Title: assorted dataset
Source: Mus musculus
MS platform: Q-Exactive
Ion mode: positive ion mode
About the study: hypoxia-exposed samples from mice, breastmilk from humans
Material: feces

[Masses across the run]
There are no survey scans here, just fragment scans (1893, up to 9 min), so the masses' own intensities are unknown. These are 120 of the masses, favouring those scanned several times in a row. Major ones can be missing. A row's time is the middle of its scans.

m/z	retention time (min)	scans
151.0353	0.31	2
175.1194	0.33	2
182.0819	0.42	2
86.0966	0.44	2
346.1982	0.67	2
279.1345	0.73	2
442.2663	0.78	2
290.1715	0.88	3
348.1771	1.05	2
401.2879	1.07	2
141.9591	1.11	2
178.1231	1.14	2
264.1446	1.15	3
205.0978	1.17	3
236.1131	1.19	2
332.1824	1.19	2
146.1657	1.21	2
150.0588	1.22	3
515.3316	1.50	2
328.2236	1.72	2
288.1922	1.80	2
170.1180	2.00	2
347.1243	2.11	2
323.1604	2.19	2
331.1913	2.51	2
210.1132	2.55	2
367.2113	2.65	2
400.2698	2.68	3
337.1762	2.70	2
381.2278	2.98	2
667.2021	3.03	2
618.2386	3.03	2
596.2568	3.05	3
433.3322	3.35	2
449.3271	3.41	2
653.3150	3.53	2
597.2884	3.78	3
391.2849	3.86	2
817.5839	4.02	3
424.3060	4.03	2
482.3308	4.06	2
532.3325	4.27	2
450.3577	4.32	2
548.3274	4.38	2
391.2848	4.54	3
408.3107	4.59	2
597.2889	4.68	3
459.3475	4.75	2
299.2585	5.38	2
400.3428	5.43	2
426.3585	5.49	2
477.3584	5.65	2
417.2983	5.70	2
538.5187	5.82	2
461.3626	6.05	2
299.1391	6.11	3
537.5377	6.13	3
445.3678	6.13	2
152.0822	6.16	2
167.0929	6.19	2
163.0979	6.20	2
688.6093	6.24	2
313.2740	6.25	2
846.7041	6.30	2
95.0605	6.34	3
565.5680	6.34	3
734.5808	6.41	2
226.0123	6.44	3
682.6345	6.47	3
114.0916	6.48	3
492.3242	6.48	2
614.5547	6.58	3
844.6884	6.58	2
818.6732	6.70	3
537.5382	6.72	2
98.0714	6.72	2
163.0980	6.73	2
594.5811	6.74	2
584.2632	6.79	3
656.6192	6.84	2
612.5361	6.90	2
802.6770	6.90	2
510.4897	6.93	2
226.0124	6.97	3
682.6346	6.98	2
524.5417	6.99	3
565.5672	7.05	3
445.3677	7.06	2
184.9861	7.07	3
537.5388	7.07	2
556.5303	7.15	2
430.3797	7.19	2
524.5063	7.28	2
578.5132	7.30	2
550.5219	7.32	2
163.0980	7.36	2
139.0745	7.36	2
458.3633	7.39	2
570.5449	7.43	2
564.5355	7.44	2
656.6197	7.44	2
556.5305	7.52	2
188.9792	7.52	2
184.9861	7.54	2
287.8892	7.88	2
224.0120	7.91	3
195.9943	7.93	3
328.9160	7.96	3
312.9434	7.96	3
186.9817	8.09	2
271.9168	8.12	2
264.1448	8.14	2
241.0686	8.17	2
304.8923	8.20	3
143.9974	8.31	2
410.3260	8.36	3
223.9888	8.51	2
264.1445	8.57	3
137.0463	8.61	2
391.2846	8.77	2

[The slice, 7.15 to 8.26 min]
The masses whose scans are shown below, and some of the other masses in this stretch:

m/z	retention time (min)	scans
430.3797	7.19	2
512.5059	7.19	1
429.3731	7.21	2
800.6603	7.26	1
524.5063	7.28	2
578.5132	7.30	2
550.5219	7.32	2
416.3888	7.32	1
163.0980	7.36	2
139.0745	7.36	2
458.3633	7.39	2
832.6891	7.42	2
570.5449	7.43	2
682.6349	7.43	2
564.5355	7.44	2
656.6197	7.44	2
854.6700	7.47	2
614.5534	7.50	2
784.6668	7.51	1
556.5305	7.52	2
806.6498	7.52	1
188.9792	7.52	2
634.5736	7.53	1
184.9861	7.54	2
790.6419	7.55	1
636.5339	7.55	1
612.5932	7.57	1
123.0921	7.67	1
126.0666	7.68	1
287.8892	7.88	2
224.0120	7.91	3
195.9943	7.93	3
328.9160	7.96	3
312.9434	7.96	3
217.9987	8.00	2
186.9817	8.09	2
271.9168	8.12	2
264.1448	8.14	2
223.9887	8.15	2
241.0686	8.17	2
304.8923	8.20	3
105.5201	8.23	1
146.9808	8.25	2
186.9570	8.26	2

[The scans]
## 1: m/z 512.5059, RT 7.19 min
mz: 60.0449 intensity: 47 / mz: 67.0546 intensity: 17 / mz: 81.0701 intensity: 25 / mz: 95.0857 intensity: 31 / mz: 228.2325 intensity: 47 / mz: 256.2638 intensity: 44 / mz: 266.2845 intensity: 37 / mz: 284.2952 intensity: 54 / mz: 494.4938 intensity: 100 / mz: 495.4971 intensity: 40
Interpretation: C32H66NO3+; most likely C32H65NO3 as [M+H]+. No structure assigned. Confidence 0.99. Likely class: Sphingolipids.
Peak assignments:
- 60.0449 C2H6NO+
- 67.0546 C5H7+
- 81.0701 C6H9+
- 95.0857 C7H11+
- 228.2325 C14H30NO+
- 256.2638 C16H34NO+
- 266.2845 C18H36N+
- 284.2952 C18H38NO+
- 494.4938 C32H64NO2+

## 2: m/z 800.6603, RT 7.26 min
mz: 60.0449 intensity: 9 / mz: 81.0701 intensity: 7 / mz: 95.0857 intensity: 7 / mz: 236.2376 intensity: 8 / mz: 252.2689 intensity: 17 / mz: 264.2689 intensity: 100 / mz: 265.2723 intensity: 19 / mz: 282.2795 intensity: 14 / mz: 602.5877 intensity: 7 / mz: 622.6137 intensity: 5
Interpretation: [M+H]+ of HexCer 40:1;O3, C46H89NO9. Confidence 0.91.
Peak assignments:
- 60.0449 C2H6NO+
- 81.0701 C6H9+
- 95.0857 C7H11+
- 236.2376 C16H30N+
- 252.2689 C17H34N+
- 264.2689 C18H34N+
- 282.2795 C18H36NO+
- 602.5877 C40H76NO2+
- 622.6137 C40H80NO3+

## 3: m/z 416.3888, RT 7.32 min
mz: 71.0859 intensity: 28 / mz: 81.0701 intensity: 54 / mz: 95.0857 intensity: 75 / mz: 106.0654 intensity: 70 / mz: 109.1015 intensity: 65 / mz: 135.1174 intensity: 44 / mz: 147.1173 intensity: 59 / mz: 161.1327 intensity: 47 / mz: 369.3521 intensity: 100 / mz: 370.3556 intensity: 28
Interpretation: C28H50NO+; most likely C28H49NO as [M+H]+. No structure assigned. Confidence 0.92.
Peak assignments:
- 71.0859 C5H11+
- 81.0701 C6H9+
- 95.0857 C7H11+
- 106.0654 C7H8N+
- 109.1015 C8H13+
- 135.1174 C10H15+
- 147.1173 C11H15+
- 161.1327 C12H17+
- 369.3521 C27H45+
Possible structures for C28H49NO [M+H]+ (probability):
- CC(C)CCCC(C)C1CCC2C3C(CN)C=C4CC(O)CCC4(C)C3CCC12C (0.05)
- CONC1CCC2(C)C(=CCC3C2CCC2(C)C(C(C)CCCC(C)C)CCC32)C1 (in silico) (0.04)
- CC(C)CCCC(C)C1CCC2C3CC=C4CC(O)CCC4(CCN)C3CCC12C (0.03)
- CC(C)CCCC(C)C1CCC2C3CC=C4CC(NCO)CCC4(C)C3CCC12C (in silico) (0.03)
- CC(C)CCCC(C)C1CCC2C3CC=C4CC(OCN)CCC4(C)C3CCC12C (in silico) (0.03)
- something else (0.82)

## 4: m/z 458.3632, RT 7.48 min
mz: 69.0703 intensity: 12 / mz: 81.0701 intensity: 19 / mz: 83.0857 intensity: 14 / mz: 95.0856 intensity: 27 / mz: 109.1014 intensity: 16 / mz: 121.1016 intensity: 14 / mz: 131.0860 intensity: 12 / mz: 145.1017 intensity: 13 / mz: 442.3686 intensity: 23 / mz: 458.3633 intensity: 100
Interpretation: The ion is C29H48NO3+. Confidence 0.96.
Peak assignments:
- 69.0703 C5H9+
- 81.0701 C6H9+
- 83.0857 C6H11+
- 95.0856 C7H11+
- 109.1014 C8H13+
- 121.1016 C9H13+
- 131.0860 C10H11+
- 145.1017 C11H13+
- 458.3633 C29H48NO3+ (precursor)

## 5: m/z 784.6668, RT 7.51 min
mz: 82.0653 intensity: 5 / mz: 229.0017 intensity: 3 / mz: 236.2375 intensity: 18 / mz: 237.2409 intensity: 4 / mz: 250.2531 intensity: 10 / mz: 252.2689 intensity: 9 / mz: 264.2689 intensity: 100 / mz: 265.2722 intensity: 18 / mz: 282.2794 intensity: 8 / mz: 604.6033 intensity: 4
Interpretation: Level 3: HexCer 18:1;O2/22:0 | C46H89NO8 | [M+H]+.
Peak assignments:
- 82.0653 C5H8N+
- 236.2375 C16H30N+
- 250.2531 C17H32N+
- 252.2689 C17H34N+
- 264.2689 C18H34N+
- 282.2794 C18H36NO+

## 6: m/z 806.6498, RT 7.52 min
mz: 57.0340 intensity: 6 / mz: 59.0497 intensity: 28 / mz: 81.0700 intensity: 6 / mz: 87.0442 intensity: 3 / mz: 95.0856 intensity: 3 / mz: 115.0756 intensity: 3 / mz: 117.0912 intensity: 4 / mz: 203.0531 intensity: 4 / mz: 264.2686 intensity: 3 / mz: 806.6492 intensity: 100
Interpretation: Appears at about the same time as scan 5, and the two masses fit one molecule, C46H89NO8, as [M+H]+ there and [M+Na]+ here. [M+Na]+ of HexCer 40:1;O2, C46H89NO8. This ion alone may not settle the call. Confidence 0.91.
Peak assignments:
- 57.0340 C3H5O+
- 59.0497 C3H7O+
- 81.0700 C6H9+
- 87.0442 C4H7O2+
- 95.0856 C7H11+
- 115.0756 C6H11O2+
- 117.0912 C6H13O2+
- 203.0531 C6H12NaO6+
- 264.2686 C18H34N+
- 806.6492 C46H89NNaO8+ (precursor)

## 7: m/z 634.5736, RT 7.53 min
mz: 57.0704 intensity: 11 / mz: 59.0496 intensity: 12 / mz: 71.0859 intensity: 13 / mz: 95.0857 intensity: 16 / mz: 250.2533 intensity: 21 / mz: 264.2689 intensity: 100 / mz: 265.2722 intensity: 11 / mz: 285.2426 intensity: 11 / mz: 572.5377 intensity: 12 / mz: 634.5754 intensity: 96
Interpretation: Tentatively the lipid Cer 38:0;O3 (C38H77NO4, [M+Na]+). This ion alone may not settle the call. Confidence 0.54.
Peak assignments:
- 57.0704 C4H9+
- 59.0496 C3H7O+
- 71.0859 C5H11+
- 95.0857 C7H11+
- 250.2533 C17H32N+
- 264.2689 C18H34N+
- 285.2426 C17H33O3+
- 572.5377 C36H71NNaO2+
- 634.5754 C38H77NNaO4+ (precursor)

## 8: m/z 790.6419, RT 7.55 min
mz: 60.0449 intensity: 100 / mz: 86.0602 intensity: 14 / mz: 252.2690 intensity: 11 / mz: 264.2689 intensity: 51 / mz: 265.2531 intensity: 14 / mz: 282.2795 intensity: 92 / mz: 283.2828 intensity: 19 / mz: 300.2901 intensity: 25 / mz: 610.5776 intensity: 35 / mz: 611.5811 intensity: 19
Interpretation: C44H88NO10+; most likely C44H87NO10 as [M+H]+. No structure assigned. Confidence 0.99.
Peak assignments:
- 60.0449 C2H6NO+
- 86.0602 C4H8NO+
- 252.2690 C17H34N+
- 264.2689 C18H34N+
- 265.2531 C18H33O+
- 282.2795 C18H36NO+
- 300.2901 C18H38NO2+
- 610.5776 C38H76NO4+

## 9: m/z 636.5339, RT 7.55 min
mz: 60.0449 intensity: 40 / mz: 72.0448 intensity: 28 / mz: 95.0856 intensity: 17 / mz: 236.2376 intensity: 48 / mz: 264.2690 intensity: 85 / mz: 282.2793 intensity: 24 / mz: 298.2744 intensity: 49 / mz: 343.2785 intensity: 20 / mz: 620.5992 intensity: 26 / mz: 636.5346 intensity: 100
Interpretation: Fragments with one fitting formula: 95.0856 C7H11+, 72.0448 C3H6NO+, 60.0449 C2H6NO+. Ranked ion formulas (unconfirmed): C35H75NO6P+, score 0.23; C42H70NO3+, score 0.10.

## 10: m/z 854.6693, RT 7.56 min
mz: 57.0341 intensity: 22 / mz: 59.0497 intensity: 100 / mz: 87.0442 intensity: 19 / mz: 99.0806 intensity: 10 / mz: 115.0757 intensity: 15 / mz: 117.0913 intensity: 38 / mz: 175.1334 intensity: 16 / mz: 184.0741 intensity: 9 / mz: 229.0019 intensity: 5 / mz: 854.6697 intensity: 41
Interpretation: Probably HexCer 41:0;O4, C47H93NO10, as [M+Na]+. This ion alone may not settle the call. Confidence 0.89.
Peak assignments:
- 57.0341 C3H5O+
- 59.0497 C3H7O+
- 87.0442 C4H7O2+
- 99.0806 C6H11O+
- 115.0757 C6H11O2+
- 117.0913 C6H13O2+
- 175.1334 C9H19O3+
- 854.6697 C47H93NNaO10+ (precursor)

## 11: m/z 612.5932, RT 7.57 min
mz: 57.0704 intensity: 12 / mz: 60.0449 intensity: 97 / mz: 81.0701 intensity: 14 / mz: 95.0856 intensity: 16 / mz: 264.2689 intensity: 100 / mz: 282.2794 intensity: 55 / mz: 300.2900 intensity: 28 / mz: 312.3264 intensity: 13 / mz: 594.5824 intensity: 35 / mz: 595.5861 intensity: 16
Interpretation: Comes out with scan 7, and together they fit one molecule, C38H77NO4, as [M+Na]+ there and [M+H]+ here. Tentatively the lipid Cer 38:0;O3 (C38H77NO4, [M+H]+). Confidence 0.68.
Peak assignments:
- 57.0704 C4H9+
- 60.0449 C2H6NO+
- 81.0701 C6H9+
- 95.0856 C7H11+
- 264.2689 C18H34N+
- 282.2794 C18H36NO+
- 300.2900 C18H38NO2+
- 312.3264 C20H42NO+
- 594.5824 C38H76NO3+

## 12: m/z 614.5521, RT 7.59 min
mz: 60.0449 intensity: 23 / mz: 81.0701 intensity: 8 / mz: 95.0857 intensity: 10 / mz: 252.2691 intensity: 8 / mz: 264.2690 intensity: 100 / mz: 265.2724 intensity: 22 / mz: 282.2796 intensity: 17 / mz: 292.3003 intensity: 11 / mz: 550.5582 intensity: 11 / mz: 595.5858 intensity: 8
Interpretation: Formula C40H71NO3 ([M+H]+), rings plus double bonds: 6. No structure assigned.
Peak assignments:
- 60.0449 C2H6NO+
- 81.0701 C6H9+
- 95.0857 C7H11+
- 252.2691 C17H34N+
- 264.2690 C18H34N+
- 282.2796 C18H36NO+
- 292.3003 C20H38N+

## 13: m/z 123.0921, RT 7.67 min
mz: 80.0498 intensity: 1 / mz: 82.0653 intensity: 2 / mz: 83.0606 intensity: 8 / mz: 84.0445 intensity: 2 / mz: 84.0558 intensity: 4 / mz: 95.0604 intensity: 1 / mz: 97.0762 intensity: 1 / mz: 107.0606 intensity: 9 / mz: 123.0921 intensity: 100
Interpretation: C7H11N2+; most likely C7H10N2 as [M+H]+. No structure assigned. Confidence 0.96.
Peak assignments:
- 80.0498 C5H6N+
- 82.0653 C5H8N+
- 83.0606 C4H7N2+
- 95.0604 C5H7N2+
- 97.0762 C5H9N2+
- 107.0606 C6H7N2+
- 123.0921 C7H11N2+ (precursor)

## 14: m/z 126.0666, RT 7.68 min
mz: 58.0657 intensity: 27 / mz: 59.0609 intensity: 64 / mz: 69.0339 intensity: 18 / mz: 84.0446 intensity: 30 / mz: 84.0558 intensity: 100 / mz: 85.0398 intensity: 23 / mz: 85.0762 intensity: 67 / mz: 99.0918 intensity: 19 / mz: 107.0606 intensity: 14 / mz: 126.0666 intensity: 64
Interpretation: C5H8N3O+; most likely C5H7N3O as [M+H]+. No structure assigned. Confidence 0.93.
Peak assignments:
- 58.0657 C3H8N+
- 59.0609 C2H7N2+
- 69.0339 C4H5O+
- 84.0446 C4H6NO+
- 84.0558 C3H6N3+
- 85.0398 C3H5N2O+
- 126.0666 C5H8N3O+ (precursor)

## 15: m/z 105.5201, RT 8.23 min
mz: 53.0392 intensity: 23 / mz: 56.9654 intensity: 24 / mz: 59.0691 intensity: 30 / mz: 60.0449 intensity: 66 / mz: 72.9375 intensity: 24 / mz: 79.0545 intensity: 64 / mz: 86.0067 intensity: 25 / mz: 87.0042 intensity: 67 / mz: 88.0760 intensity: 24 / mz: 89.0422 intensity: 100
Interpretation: Unknown.

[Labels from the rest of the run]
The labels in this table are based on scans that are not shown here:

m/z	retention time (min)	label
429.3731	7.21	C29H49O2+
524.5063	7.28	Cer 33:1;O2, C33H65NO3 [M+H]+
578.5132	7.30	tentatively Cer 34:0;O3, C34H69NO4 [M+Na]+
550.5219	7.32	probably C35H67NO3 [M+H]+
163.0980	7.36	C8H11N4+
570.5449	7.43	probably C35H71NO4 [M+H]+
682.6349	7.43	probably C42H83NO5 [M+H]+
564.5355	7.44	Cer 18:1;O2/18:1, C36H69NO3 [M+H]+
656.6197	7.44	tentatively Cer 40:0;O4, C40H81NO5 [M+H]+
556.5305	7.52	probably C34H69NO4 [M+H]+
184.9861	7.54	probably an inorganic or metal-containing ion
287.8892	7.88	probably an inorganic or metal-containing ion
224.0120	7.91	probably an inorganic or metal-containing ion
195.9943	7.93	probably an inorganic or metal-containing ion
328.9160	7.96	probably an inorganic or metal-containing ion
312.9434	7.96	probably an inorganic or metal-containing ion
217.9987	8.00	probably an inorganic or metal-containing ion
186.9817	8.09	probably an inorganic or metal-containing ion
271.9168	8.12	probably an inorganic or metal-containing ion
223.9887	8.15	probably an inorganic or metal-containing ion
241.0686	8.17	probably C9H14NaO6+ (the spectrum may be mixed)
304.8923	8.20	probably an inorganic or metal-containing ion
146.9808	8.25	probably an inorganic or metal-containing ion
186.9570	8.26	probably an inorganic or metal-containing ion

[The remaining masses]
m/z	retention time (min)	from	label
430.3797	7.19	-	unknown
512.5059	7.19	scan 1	probably C32H65NO3 [M+H]+
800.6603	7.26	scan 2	HexCer 40:1;O3, C46H89NO9 [M+H]+
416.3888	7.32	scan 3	probably C28H49NO [M+H]+
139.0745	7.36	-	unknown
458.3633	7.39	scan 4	C29H48NO3+
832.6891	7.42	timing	probably [M+H]+ of the molecule that gives 854.6700 (likely HexCer 41:0;O4)
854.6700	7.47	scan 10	likely HexCer 41:0;O4, C47H93NO10 [M+Na]+
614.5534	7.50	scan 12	probably C40H71NO3 [M+H]+
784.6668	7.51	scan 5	HexCer 18:1;O2/22:0, C46H89NO8 [M+H]+
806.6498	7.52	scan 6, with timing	probably [M+Na]+ of the molecule that gives 784.6668 (HexCer 18:1;O2/22:0)
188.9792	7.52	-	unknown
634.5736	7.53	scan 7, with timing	probably [M+Na]+ of the molecule that gives 612.5932 (tentatively Cer 38:0;O3)
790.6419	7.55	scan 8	probably C44H87NO10 [M+H]+
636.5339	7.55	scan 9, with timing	probably [M+Na]+ of the molecule that gives 614.5534 (C40H71NO3)
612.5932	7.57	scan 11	tentatively Cer 38:0;O3, C38H77NO4 [M+H]+
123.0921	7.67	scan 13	probably C7H10N2 [M+H]+
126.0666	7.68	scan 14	probably C5H7N3O [M+H]+
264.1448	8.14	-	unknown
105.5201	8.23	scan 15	unknown

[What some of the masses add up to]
- At 7.47 min, 2 masses probably come from one molecule, likely HexCer 41:0;O4 (C47H93NO10): 854.6700 [M+Na]+ and 832.6891 [M+H]+.
- At 7.50 min, 2 masses probably come from one molecule, C40H71NO3: 614.5534 [M+H]+ and 636.5339 [M+Na]+.
- At 7.51 min, 2 masses probably come from one molecule, HexCer 18:1;O2/22:0 (C46H89NO8): 784.6668 [M+H]+ and 806.6498 [M+Na]+.
- At 7.57 min, 2 masses probably come from one molecule, tentatively Cer 38:0;O3 (C38H77NO4): 612.5932 [M+H]+ and 634.5736 [M+Na]+.